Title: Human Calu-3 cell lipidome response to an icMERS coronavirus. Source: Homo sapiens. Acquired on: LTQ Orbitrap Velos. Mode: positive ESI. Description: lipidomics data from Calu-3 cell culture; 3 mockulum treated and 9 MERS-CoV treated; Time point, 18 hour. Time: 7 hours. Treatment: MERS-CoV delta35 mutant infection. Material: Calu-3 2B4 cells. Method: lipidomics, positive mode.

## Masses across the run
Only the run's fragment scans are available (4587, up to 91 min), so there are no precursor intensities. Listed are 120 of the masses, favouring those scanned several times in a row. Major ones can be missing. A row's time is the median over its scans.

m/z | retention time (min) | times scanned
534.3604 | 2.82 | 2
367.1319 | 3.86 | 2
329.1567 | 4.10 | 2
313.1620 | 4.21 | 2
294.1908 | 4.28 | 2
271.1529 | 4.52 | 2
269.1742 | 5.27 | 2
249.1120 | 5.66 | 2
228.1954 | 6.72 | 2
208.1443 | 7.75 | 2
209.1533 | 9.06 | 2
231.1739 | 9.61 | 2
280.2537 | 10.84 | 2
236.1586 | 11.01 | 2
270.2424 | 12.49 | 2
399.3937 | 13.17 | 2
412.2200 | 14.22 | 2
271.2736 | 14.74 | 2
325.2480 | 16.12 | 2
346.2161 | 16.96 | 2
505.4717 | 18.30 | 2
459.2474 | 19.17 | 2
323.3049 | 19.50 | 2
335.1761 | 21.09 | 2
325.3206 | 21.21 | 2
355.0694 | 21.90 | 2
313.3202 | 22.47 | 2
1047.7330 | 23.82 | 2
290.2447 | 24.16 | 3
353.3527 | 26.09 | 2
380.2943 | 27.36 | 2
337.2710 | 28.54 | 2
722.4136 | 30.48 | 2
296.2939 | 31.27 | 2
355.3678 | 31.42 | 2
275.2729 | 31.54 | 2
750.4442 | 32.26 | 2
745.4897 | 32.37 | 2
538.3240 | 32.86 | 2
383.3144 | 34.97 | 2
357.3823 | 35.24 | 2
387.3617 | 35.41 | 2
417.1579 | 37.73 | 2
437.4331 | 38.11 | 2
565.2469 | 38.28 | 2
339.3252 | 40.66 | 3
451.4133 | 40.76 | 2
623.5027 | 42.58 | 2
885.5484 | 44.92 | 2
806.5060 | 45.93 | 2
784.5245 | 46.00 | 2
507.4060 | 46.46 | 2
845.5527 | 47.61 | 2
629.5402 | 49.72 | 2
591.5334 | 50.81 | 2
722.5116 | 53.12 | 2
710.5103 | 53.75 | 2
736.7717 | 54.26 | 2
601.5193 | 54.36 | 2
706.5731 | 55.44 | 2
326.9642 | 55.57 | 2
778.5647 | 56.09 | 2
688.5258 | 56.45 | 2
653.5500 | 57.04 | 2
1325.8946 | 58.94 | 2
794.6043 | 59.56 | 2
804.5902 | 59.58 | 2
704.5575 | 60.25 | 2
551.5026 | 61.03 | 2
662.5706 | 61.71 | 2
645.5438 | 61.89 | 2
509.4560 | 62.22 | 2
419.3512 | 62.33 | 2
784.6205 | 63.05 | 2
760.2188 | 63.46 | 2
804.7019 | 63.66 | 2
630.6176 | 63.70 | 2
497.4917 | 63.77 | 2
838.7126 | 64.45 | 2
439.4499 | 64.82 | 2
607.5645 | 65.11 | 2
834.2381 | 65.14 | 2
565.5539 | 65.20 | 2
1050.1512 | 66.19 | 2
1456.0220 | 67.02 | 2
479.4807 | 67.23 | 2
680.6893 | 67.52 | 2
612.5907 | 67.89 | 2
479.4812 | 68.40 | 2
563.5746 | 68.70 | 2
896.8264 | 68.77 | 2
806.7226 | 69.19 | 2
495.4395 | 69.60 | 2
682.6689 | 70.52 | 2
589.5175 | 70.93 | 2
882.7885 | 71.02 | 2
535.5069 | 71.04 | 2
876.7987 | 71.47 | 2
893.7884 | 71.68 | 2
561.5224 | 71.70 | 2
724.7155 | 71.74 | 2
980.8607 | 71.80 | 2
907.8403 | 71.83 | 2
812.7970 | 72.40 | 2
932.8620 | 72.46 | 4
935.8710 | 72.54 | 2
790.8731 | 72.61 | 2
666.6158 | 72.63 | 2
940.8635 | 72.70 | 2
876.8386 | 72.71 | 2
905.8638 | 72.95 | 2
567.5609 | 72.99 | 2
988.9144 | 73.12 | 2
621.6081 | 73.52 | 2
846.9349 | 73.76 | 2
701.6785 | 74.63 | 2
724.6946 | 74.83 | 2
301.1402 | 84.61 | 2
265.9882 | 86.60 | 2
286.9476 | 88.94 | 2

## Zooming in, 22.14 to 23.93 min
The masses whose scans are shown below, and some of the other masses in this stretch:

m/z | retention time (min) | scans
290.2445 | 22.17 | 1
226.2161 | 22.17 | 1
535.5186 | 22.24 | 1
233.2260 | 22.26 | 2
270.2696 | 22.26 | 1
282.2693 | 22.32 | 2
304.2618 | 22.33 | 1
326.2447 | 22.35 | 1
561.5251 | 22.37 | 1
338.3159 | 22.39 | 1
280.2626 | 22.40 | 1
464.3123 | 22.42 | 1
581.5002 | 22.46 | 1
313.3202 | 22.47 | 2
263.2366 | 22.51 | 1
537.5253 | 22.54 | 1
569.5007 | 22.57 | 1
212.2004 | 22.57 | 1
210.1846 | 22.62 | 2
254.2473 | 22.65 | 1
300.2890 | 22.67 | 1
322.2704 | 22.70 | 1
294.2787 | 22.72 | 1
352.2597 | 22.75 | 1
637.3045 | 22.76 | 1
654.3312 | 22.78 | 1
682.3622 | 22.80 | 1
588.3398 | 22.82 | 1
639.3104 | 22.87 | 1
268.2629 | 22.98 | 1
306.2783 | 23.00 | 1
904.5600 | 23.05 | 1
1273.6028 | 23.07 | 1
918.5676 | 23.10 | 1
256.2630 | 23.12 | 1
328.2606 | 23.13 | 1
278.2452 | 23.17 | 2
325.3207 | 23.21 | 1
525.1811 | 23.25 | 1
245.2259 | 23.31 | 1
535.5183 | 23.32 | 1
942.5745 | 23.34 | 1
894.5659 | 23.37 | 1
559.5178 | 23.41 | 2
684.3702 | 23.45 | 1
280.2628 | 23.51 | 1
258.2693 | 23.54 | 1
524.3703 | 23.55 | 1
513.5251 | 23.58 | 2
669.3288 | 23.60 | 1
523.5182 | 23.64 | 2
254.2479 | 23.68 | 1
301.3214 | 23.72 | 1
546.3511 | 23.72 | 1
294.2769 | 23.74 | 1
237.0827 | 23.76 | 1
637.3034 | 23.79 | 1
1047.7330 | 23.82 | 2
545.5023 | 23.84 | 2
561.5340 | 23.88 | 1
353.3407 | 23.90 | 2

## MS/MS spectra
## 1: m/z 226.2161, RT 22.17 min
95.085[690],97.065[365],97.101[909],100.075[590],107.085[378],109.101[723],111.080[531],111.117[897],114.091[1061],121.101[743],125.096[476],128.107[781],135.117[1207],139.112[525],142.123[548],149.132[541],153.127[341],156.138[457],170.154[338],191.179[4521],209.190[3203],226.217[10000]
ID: The ion is C14H28NO+. Estimated probability 0.92. Class: Fatty Acyls.
Assigned peaks: 226.217 = C14H28NO+ precursor | 209.190 = C14H25O+ loss of NH3 | 191.179 = C14H23+ loss of H2O + NH3 | 170.154 = C10H20NO+ loss of C4H8 | 156.138 = C9H18NO+ loss of C5H10 | 153.127 = C10H17O+ loss of C4H11N | 149.132 = C11H17+ | 142.123 = C8H16NO+ loss of C6H12 | 139.112 = C9H15O+ loss of C5H13N | 128.107 = C7H14NO+ loss of C7H14 | 125.096 = C8H13O+ | 121.101 = C9H13+ | 114.091 = C6H12NO+ | 111.117 = C8H15+ | 111.080 = C7H11O+ | 109.101 = C8H13+ | 107.085 = C8H11+ | 100.075 = C5H10NO+ | 97.101 = C7H13+ | 97.065 = C6H9O+ | 95.085 = C7H11+

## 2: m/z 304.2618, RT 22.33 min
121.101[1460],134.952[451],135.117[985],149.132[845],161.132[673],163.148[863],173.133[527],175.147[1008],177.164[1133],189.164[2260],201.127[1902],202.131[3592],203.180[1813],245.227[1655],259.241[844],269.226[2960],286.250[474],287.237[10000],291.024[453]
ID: The ion is C20H34NO+. Estimated probability 1.00. Class: Fatty Acyls.
Assigned peaks: 287.237 = C20H31O+ loss of NH3 | 269.226 = C20H29+ loss of H2O + NH3 | 259.241 = C19H31+ loss of CH3NO | 245.227 = C18H29+ loss of C2H5NO | 203.180 = C15H23+ | 189.164 = C14H21+ | 177.164 = C13H21+ | 175.147 = C13H19+ | 173.133 = C13H17+ | 163.148 = C12H19+ | 161.132 = C12H17+ | 149.132 = C11H17+ | 135.117 = C10H15+ | 121.101 = C9H13+

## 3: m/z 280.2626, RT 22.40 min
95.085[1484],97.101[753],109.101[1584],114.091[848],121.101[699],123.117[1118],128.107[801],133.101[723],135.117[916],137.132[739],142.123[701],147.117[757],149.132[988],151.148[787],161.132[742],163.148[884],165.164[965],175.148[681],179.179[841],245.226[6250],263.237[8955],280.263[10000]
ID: The ion is C18H34NO+. Estimated probability 1.00.
Assigned peaks: 280.263 = C18H34NO+ precursor | 263.237 = C18H31O+ loss of NH3 | 245.226 = C18H29+ loss of H2O + NH3 | 179.179 = C13H23+ | 165.164 = C12H21+ | 163.148 = C12H19+ | 151.148 = C11H19+ | 149.132 = C11H17+ | 147.117 = C11H15+ | 142.123 = C8H16NO+ | 137.132 = C10H17+ | 135.117 = C10H15+ | 133.101 = C10H13+ | 128.107 = C7H14NO+ | 123.117 = C9H15+ | 121.101 = C9H13+ | 114.091 = C6H12NO+ | 109.101 = C8H13+ | 97.101 = C7H13+ | 95.085 = C7H11+

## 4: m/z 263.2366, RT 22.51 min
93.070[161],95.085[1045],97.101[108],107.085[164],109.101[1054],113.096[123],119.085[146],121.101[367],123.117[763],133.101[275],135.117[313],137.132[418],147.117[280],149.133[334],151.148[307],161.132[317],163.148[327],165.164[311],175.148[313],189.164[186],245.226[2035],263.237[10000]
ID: The ion is C18H31O+. Estimated probability 1.00. Class: Fatty Acyls.
Assigned peaks: 263.237 = C18H31O+ precursor | 245.226 = C18H29+ loss of H2O | 189.164 = C14H21+ loss of C4H10O | 175.148 = C13H19+ loss of C5H12O | 165.164 = C12H21+ loss of C6H10O | 163.148 = C12H19+ | 161.132 = C12H17+ | 151.148 = C11H19+ | 149.133 = C11H17+ | 147.117 = C11H15+ | 137.132 = C10H17+ | 135.117 = C10H15+ | 133.101 = C10H13+ | 123.117 = C9H15+ | 121.101 = C9H13+ | 119.085 = C9H11+ | 113.096 = C7H13O+ | 109.101 = C8H13+ | 107.085 = C8H11+ | 97.101 = C7H13+ | 95.085 = C7H11+ | 93.070 = C7H9+

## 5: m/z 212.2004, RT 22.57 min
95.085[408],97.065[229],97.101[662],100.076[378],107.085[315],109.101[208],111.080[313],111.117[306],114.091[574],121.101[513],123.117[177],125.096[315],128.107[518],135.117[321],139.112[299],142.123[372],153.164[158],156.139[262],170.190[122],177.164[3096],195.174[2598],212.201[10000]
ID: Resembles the [M+H]+ spectrum of delta-Tridecalactone (CCCCCCCCC1CCCC(=O)O1, m/z 213.1849); the precursor differs by +HN -O. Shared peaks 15, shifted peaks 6. Likely C13H25NO, observed as [M+H]+. Suggests O replaced by NH (such as acid to amide). The formula is firmer than the structure.
Assigned peaks: 212.201 = C13H26NO+ precursor | 195.174 = C13H23O+ loss of NH3 | 177.164 = C13H21+ loss of H2O + NH3 | 156.139 = C9H18NO+ loss of C4H8 | 142.123 = C8H16NO+ loss of C5H10 | 139.112 = C9H15O+ loss of C4H11N | 135.117 = C10H15+ | 128.107 = C7H14NO+ loss of C6H12 | 125.096 = C8H13O+ loss of C5H13N | 123.117 = C9H15+ loss of C4H11NO | 114.091 = C6H12NO+ loss of C7H14 | 111.117 = C8H15+ | 109.101 = C8H13+ | 107.085 = C8H11+ | 100.076 = C5H10NO+ | 97.101 = C7H13+ | 95.085 = C7H11+

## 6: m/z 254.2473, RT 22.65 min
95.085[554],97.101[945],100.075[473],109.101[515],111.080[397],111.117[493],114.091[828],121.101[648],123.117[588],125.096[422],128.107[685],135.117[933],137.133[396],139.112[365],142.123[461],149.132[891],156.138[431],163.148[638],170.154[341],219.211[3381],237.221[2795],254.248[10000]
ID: Likely formula C16H31NO ([M+H]+, ion C16H32NO+). Estimated probability 0.91. Class: Fatty Acyls.
Assigned peaks: 254.248 = C16H32NO+ precursor | 237.221 = C16H29O+ loss of NH3 | 219.211 = C16H27+ loss of H2O + NH3 | 170.154 = C10H20NO+ loss of C6H12 | 156.138 = C9H18NO+ loss of C7H14 | 142.123 = C8H16NO+ | 139.112 = C9H15O+ | 137.133 = C10H17+ | 135.117 = C10H15+ | 128.107 = C7H14NO+ | 125.096 = C8H13O+ | 123.117 = C9H15+ | 121.101 = C9H13+ | 114.091 = C6H12NO+ | 111.117 = C8H15+ | 111.080 = C7H11O+ | 109.101 = C8H13+ | 100.075 = C5H10NO+ | 97.101 = C7H13+ | 95.085 = C7H11+

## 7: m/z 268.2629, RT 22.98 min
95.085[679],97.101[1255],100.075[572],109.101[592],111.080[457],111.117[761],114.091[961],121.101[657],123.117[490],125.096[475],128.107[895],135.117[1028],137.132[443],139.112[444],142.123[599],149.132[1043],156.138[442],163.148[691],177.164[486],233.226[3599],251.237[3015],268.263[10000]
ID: Tentatively the lipid FA 17:1 amide (C17H33NO, [M+H]+). Estimated probability 0.58.
Assigned peaks: 268.263 = C17H34NO+ precursor | 251.237 = C17H31O+ loss of NH3 | 233.226 = C17H29+ loss of H2O + NH3 | 156.138 = C9H18NO+ | 142.123 = C8H16NO+ | 139.112 = C9H15O+ | 137.132 = C10H17+ | 135.117 = C10H15+ | 128.107 = C7H14NO+ | 125.096 = C8H13O+ | 123.117 = C9H15+ | 121.101 = C9H13+ | 114.091 = C6H12NO+ | 111.117 = C8H15+ | 111.080 = C7H11O+ | 109.101 = C8H13+ | 100.075 = C5H10NO+ | 97.101 = C7H13+ | 95.085 = C7H11+

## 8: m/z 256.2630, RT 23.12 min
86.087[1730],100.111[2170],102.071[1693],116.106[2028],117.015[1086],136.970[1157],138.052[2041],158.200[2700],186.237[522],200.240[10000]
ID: Ion formula probably C16H34NO+. This scan alone may not settle the call. Some main peaks are unassigned, so the spectrum may be mixed.

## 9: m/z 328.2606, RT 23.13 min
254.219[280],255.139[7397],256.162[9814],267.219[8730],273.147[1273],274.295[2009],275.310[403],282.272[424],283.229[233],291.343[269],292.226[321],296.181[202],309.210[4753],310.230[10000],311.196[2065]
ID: The ion is C20H35NNaO+. This ion alone may not settle the call. Some main peaks are unassigned, so the spectrum may be mixed.

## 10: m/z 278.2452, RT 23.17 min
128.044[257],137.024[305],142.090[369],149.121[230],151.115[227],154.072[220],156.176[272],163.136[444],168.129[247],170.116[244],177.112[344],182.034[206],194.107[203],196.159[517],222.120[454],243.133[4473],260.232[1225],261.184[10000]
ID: Ion formula probably C16H33NNaO+. This ion alone may not settle the call. Some main peaks are unassigned, so the spectrum may be mixed.

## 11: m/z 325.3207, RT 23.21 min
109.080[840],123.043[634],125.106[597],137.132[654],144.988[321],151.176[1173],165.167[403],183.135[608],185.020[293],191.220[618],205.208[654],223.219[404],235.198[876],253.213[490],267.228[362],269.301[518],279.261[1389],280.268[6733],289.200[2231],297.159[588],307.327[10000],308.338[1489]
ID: Ion formula probably C20H41N2O+. This scan alone may not settle the call. Some main peaks are unassigned, so the spectrum may be mixed.

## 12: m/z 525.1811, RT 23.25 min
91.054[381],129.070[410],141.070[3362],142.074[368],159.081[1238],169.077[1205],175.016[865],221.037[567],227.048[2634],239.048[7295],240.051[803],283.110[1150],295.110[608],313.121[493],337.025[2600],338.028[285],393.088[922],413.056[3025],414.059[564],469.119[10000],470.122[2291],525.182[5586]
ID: Likely formula C25H34O8P2 ([M+H]+, ion C25H35O8P2+). Estimated probability 0.74.
Assigned peaks: 525.182 = C25H35O8P2+ precursor | 469.119 = C21H27O8P2+ loss of C4H8 | 413.056 = C17H19O8P2+ | 393.088 = C22H18O5P+ | 337.025 = C11H15O8P2+ | 283.110 = C14H20O4P+ | 239.048 = C11H12O4P+ | 175.016 = C6H8O4P+ | 159.081 = C11H11O+ | 141.070 = C11H9+ | 129.070 = C10H9+
Chance of each structure for C25H34O8P2 [M+H]+: CC(C)(C)c1ccc(OP2(=O)OCC3(CO2)COP(=O)(Oc2ccc(C(C)(C)C)cc2)OC3)cc1 (in silico), p=0.12 | CC(C)(C)c1ccccc1OP1(=O)OCC2(CO1)COP(=O)(Oc1ccccc1C(C)(C)C)OC2 (in silico), p=0.05 | not listed, p=0.83

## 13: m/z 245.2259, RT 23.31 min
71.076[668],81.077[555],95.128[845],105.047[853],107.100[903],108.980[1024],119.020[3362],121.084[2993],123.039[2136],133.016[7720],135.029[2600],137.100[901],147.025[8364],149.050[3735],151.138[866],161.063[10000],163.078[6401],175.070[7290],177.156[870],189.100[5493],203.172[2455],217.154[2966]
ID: The ion is C18H29+. This scan alone may not settle the call. Some main peaks are unassigned, so the spectrum may be mixed.

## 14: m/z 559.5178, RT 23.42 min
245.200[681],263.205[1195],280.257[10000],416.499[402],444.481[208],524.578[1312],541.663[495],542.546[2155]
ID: Ion formula probably C36H67N2O2+. This scan alone may not settle the call. Some main peaks are unassigned, so the spectrum may be mixed.

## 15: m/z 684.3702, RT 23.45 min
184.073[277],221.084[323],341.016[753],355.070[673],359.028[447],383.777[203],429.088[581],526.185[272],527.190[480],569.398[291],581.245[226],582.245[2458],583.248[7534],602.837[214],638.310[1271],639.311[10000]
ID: Likely siloxane background ion. This scan alone may not settle the call. Estimated probability 0.89.

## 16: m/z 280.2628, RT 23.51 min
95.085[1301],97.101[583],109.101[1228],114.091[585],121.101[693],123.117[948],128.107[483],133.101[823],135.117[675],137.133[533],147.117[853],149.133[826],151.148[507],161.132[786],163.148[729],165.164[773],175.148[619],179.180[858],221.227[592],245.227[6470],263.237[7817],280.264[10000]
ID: The ion is C18H34NO+. Estimated probability 1.00. Class: Fatty Acyls.
Assigned peaks: 280.264 = C18H34NO+ precursor | 263.237 = C18H31O+ loss of NH3 | 245.227 = C18H29+ loss of H2O + NH3 | 221.227 = C16H29+ loss of C2H5NO | 179.180 = C13H23+ | 165.164 = C12H21+ | 163.148 = C12H19+ | 151.148 = C11H19+ | 149.133 = C11H17+ | 147.117 = C11H15+ | 137.133 = C10H17+ | 135.117 = C10H15+ | 133.101 = C10H13+ | 128.107 = C7H14NO+ | 123.117 = C9H15+ | 121.101 = C9H13+ | 114.091 = C6H12NO+ | 109.101 = C8H13+ | 97.101 = C7H13+ | 95.085 = C7H11+

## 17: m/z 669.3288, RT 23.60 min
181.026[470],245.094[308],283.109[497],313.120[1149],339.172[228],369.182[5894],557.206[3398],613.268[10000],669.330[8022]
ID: Neutral losses: C4H8 to 613.268. Ranked ion formulas (unconfirmed): C41H46N2NaO5+ 0.53. Top candidate: [M+Na]+ of C41H46N2O5. Under C41H46N2NaO5+: fragments: 613.268 C37H38N2NaO5+, 557.206 C33H30N2NaO5+, 369.182 C24H26NaO2+, 313.120 C20H18NaO2+, 283.109 C19H16NaO+, 181.026 C10H6NaO2+.

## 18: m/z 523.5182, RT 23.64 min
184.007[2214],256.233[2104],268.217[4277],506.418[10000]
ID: The ion is C33H67N2O2+. This scan alone may not settle the call. Some main peaks are unassigned, so the spectrum may be mixed.

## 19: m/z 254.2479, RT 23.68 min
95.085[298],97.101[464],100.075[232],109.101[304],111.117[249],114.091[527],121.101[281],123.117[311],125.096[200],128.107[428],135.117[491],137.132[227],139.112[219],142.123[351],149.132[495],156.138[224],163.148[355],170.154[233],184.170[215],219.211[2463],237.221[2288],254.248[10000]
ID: Likely formula C16H31NO ([M+H]+, ion C16H32NO+). Estimated probability 0.91. Class: Fatty Acyls.
Assigned peaks: 254.248 = C16H32NO+ precursor | 237.221 = C16H29O+ loss of NH3 | 219.211 = C16H27+ loss of H2O + NH3 | 184.170 = C11H22NO+ loss of C5H10 | 170.154 = C10H20NO+ loss of C6H12 | 156.138 = C9H18NO+ loss of C7H14 | 142.123 = C8H16NO+ | 139.112 = C9H15O+ | 137.132 = C10H17+ | 135.117 = C10H15+ | 128.107 = C7H14NO+ | 125.096 = C8H13O+ | 123.117 = C9H15+ | 121.101 = C9H13+ | 114.091 = C6H12NO+ | 111.117 = C8H15+ | 109.101 = C8H13+ | 100.075 = C5H10NO+ | 97.101 = C7H13+ | 95.085 = C7H11+

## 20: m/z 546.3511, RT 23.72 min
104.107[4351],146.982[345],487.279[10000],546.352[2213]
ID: Likely the lipid LPC 18:0 (C26H54NO7P, [M+Na]+). Estimated probability 0.70.
Assigned peaks: 546.352 = C26H54NNaO7P+ precursor | 487.279 = C23H45NaO7P+ loss of C3H9N | 104.107 = C5H14NO+

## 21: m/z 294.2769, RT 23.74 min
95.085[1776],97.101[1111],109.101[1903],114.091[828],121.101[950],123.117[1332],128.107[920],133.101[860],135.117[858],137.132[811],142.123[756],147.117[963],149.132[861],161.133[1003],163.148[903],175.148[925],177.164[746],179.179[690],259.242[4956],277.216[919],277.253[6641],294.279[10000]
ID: Likely the lipid FA 19:2 amide (C19H35NO, [M+H]+). Estimated probability 0.76.
Assigned peaks: 294.279 = C19H36NO+ precursor | 277.253 = C19H33O+ loss of NH3 | 259.242 = C19H31+ loss of H2O + NH3 | 179.179 = C13H23+ | 177.164 = C13H21+ | 163.148 = C12H19+ | 161.133 = C12H17+ | 149.132 = C11H17+ | 147.117 = C11H15+ | 142.123 = C8H16NO+ | 137.132 = C10H17+ | 135.117 = C10H15+ | 133.101 = C10H13+ | 128.107 = C7H14NO+ | 123.117 = C9H15+ | 121.101 = C9H13+ | 114.091 = C6H12NO+ | 109.101 = C8H13+ | 97.101 = C7H13+ | 95.085 = C7H11+

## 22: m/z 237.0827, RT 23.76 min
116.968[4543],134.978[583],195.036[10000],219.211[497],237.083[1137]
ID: Likely inorganic or metal-containing ion. Estimated probability 0.93.

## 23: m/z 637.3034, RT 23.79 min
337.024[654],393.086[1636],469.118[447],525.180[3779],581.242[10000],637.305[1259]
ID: Neutral losses: C4H8 to 581.242. Ranked ion formulas (unconfirmed): C27H50NaO15+ 0.70. Top candidate: [M+Na]+ of C27H50O15. Under C27H50NaO15+: fragment formulas: 581.242 C23H42NaO15+, 525.180 C19H34NaO15+, 469.118 C15H26NaO15+, 393.086 C11H21O15+.

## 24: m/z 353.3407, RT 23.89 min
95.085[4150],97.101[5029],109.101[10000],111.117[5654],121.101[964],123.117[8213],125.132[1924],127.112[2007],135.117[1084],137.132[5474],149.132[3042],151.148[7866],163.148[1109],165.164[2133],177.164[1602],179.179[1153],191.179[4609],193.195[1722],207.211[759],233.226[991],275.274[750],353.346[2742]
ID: Likely formula C23H44O2 ([M+H]+, ion C23H45O2+). Estimated probability 0.93.
Assigned peaks: 275.274 = C20H35+ | 207.211 = C15H27+ | 193.195 = C14H25+ | 191.179 = C14H23+ | 179.179 = C13H23+ | 177.164 = C13H21+ | 165.164 = C12H21+ | 163.148 = C12H19+ | 151.148 = C11H19+ | 149.132 = C11H17+ | 137.132 = C10H17+ | 135.117 = C10H15+ | 127.112 = C8H15O+ | 125.132 = C9H17+ | 123.117 = C9H15+ | 121.101 = C9H13+ | 111.117 = C8H15+ | 109.101 = C8H13+ | 97.101 = C7H13+ | 95.085 = C7H11+

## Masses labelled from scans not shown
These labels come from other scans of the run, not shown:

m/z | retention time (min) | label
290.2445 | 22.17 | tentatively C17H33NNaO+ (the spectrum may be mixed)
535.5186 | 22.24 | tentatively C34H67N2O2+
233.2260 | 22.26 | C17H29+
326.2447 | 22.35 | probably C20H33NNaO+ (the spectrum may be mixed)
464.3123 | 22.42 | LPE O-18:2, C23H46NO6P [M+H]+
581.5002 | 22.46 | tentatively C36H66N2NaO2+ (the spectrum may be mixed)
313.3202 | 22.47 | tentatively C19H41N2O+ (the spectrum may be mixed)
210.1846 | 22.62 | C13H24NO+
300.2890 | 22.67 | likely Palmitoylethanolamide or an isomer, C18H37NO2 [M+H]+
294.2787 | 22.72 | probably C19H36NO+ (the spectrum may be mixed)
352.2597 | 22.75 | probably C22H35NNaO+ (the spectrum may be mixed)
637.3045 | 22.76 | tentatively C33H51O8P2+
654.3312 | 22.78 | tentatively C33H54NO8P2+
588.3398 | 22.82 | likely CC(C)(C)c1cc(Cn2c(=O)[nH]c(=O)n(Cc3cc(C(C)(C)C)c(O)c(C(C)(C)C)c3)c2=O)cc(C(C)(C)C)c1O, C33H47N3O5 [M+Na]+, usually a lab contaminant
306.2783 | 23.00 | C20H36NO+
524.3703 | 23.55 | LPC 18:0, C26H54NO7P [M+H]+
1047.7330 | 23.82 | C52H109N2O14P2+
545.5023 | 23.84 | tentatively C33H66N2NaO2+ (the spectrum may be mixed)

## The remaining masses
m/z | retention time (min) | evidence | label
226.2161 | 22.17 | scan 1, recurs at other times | C14H28NO+ (perhaps background, or a peak's tail)
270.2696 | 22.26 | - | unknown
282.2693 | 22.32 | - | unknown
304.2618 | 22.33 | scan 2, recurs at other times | C20H34NO+ (perhaps background, or a peak's tail)
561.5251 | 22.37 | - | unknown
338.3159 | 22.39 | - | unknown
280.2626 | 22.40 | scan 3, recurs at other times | C18H34NO+ (perhaps background, or a peak's tail)
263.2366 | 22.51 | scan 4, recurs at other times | C18H31O+ (perhaps background, or a peak's tail)
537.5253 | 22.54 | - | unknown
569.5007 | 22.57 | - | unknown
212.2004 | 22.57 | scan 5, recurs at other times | probably C13H25NO [M+H]+ (perhaps background, or a peak's tail)
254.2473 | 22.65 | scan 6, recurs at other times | probably C16H31NO [M+H]+ (perhaps background, or a peak's tail)
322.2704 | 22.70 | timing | probably [M+Na]+ of the molecule that gives 300.2890 (likely Palmitoylethanolamide or an isomer)
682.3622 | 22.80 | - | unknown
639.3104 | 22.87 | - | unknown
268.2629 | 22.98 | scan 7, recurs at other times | tentatively FA 17:1 amide, C17H33NO [M+H]+, usually a lab contaminant (perhaps background, or a peak's tail)
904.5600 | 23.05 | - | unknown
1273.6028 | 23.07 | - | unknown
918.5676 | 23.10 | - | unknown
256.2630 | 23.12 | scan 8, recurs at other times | tentatively C16H34NO+ (the spectrum may be mixed) (perhaps background, or a peak's tail)
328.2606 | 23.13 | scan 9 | probably C20H35NNaO+ (the spectrum may be mixed)
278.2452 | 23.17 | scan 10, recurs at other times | tentatively C16H33NNaO+ (the spectrum may be mixed) (perhaps background, or a peak's tail)
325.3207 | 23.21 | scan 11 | tentatively C20H41N2O+ (the spectrum may be mixed)
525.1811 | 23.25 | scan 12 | probably C25H34O8P2 [M+H]+
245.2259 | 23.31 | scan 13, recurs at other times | probably C18H29+ (the spectrum may be mixed) (perhaps background, or a peak's tail)
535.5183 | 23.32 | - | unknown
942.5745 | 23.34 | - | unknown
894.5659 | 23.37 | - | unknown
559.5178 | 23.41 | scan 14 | tentatively C36H67N2O2+ (the spectrum may be mixed)
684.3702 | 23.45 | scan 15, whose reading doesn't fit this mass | unknown
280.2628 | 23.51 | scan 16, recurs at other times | C18H34NO+ (perhaps background, or a peak's tail)
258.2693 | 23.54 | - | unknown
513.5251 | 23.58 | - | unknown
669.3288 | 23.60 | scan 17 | unknown
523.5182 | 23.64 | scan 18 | probably C33H67N2O2+ (the spectrum may be mixed)
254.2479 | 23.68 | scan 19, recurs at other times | probably C16H31NO [M+H]+ (perhaps background, or a peak's tail)
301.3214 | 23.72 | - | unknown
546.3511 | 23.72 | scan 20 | likely LPC 18:0, C26H54NO7P [M+Na]+
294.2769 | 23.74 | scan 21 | likely FA 19:2 amide, C19H35NO [M+H]+
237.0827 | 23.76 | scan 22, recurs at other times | probably an inorganic or metal-containing ion (perhaps background, or a peak's tail)
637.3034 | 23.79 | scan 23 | unknown
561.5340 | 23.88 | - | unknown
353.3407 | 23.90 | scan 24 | probably C23H44O2 [M+H]+

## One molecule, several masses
- At 22.67 min, 2 masses probably come from one molecule, likely Palmitoylethanolamide or an isomer (C18H37NO2): 300.2890 [M+H]+ and 322.2704 [M+Na]+.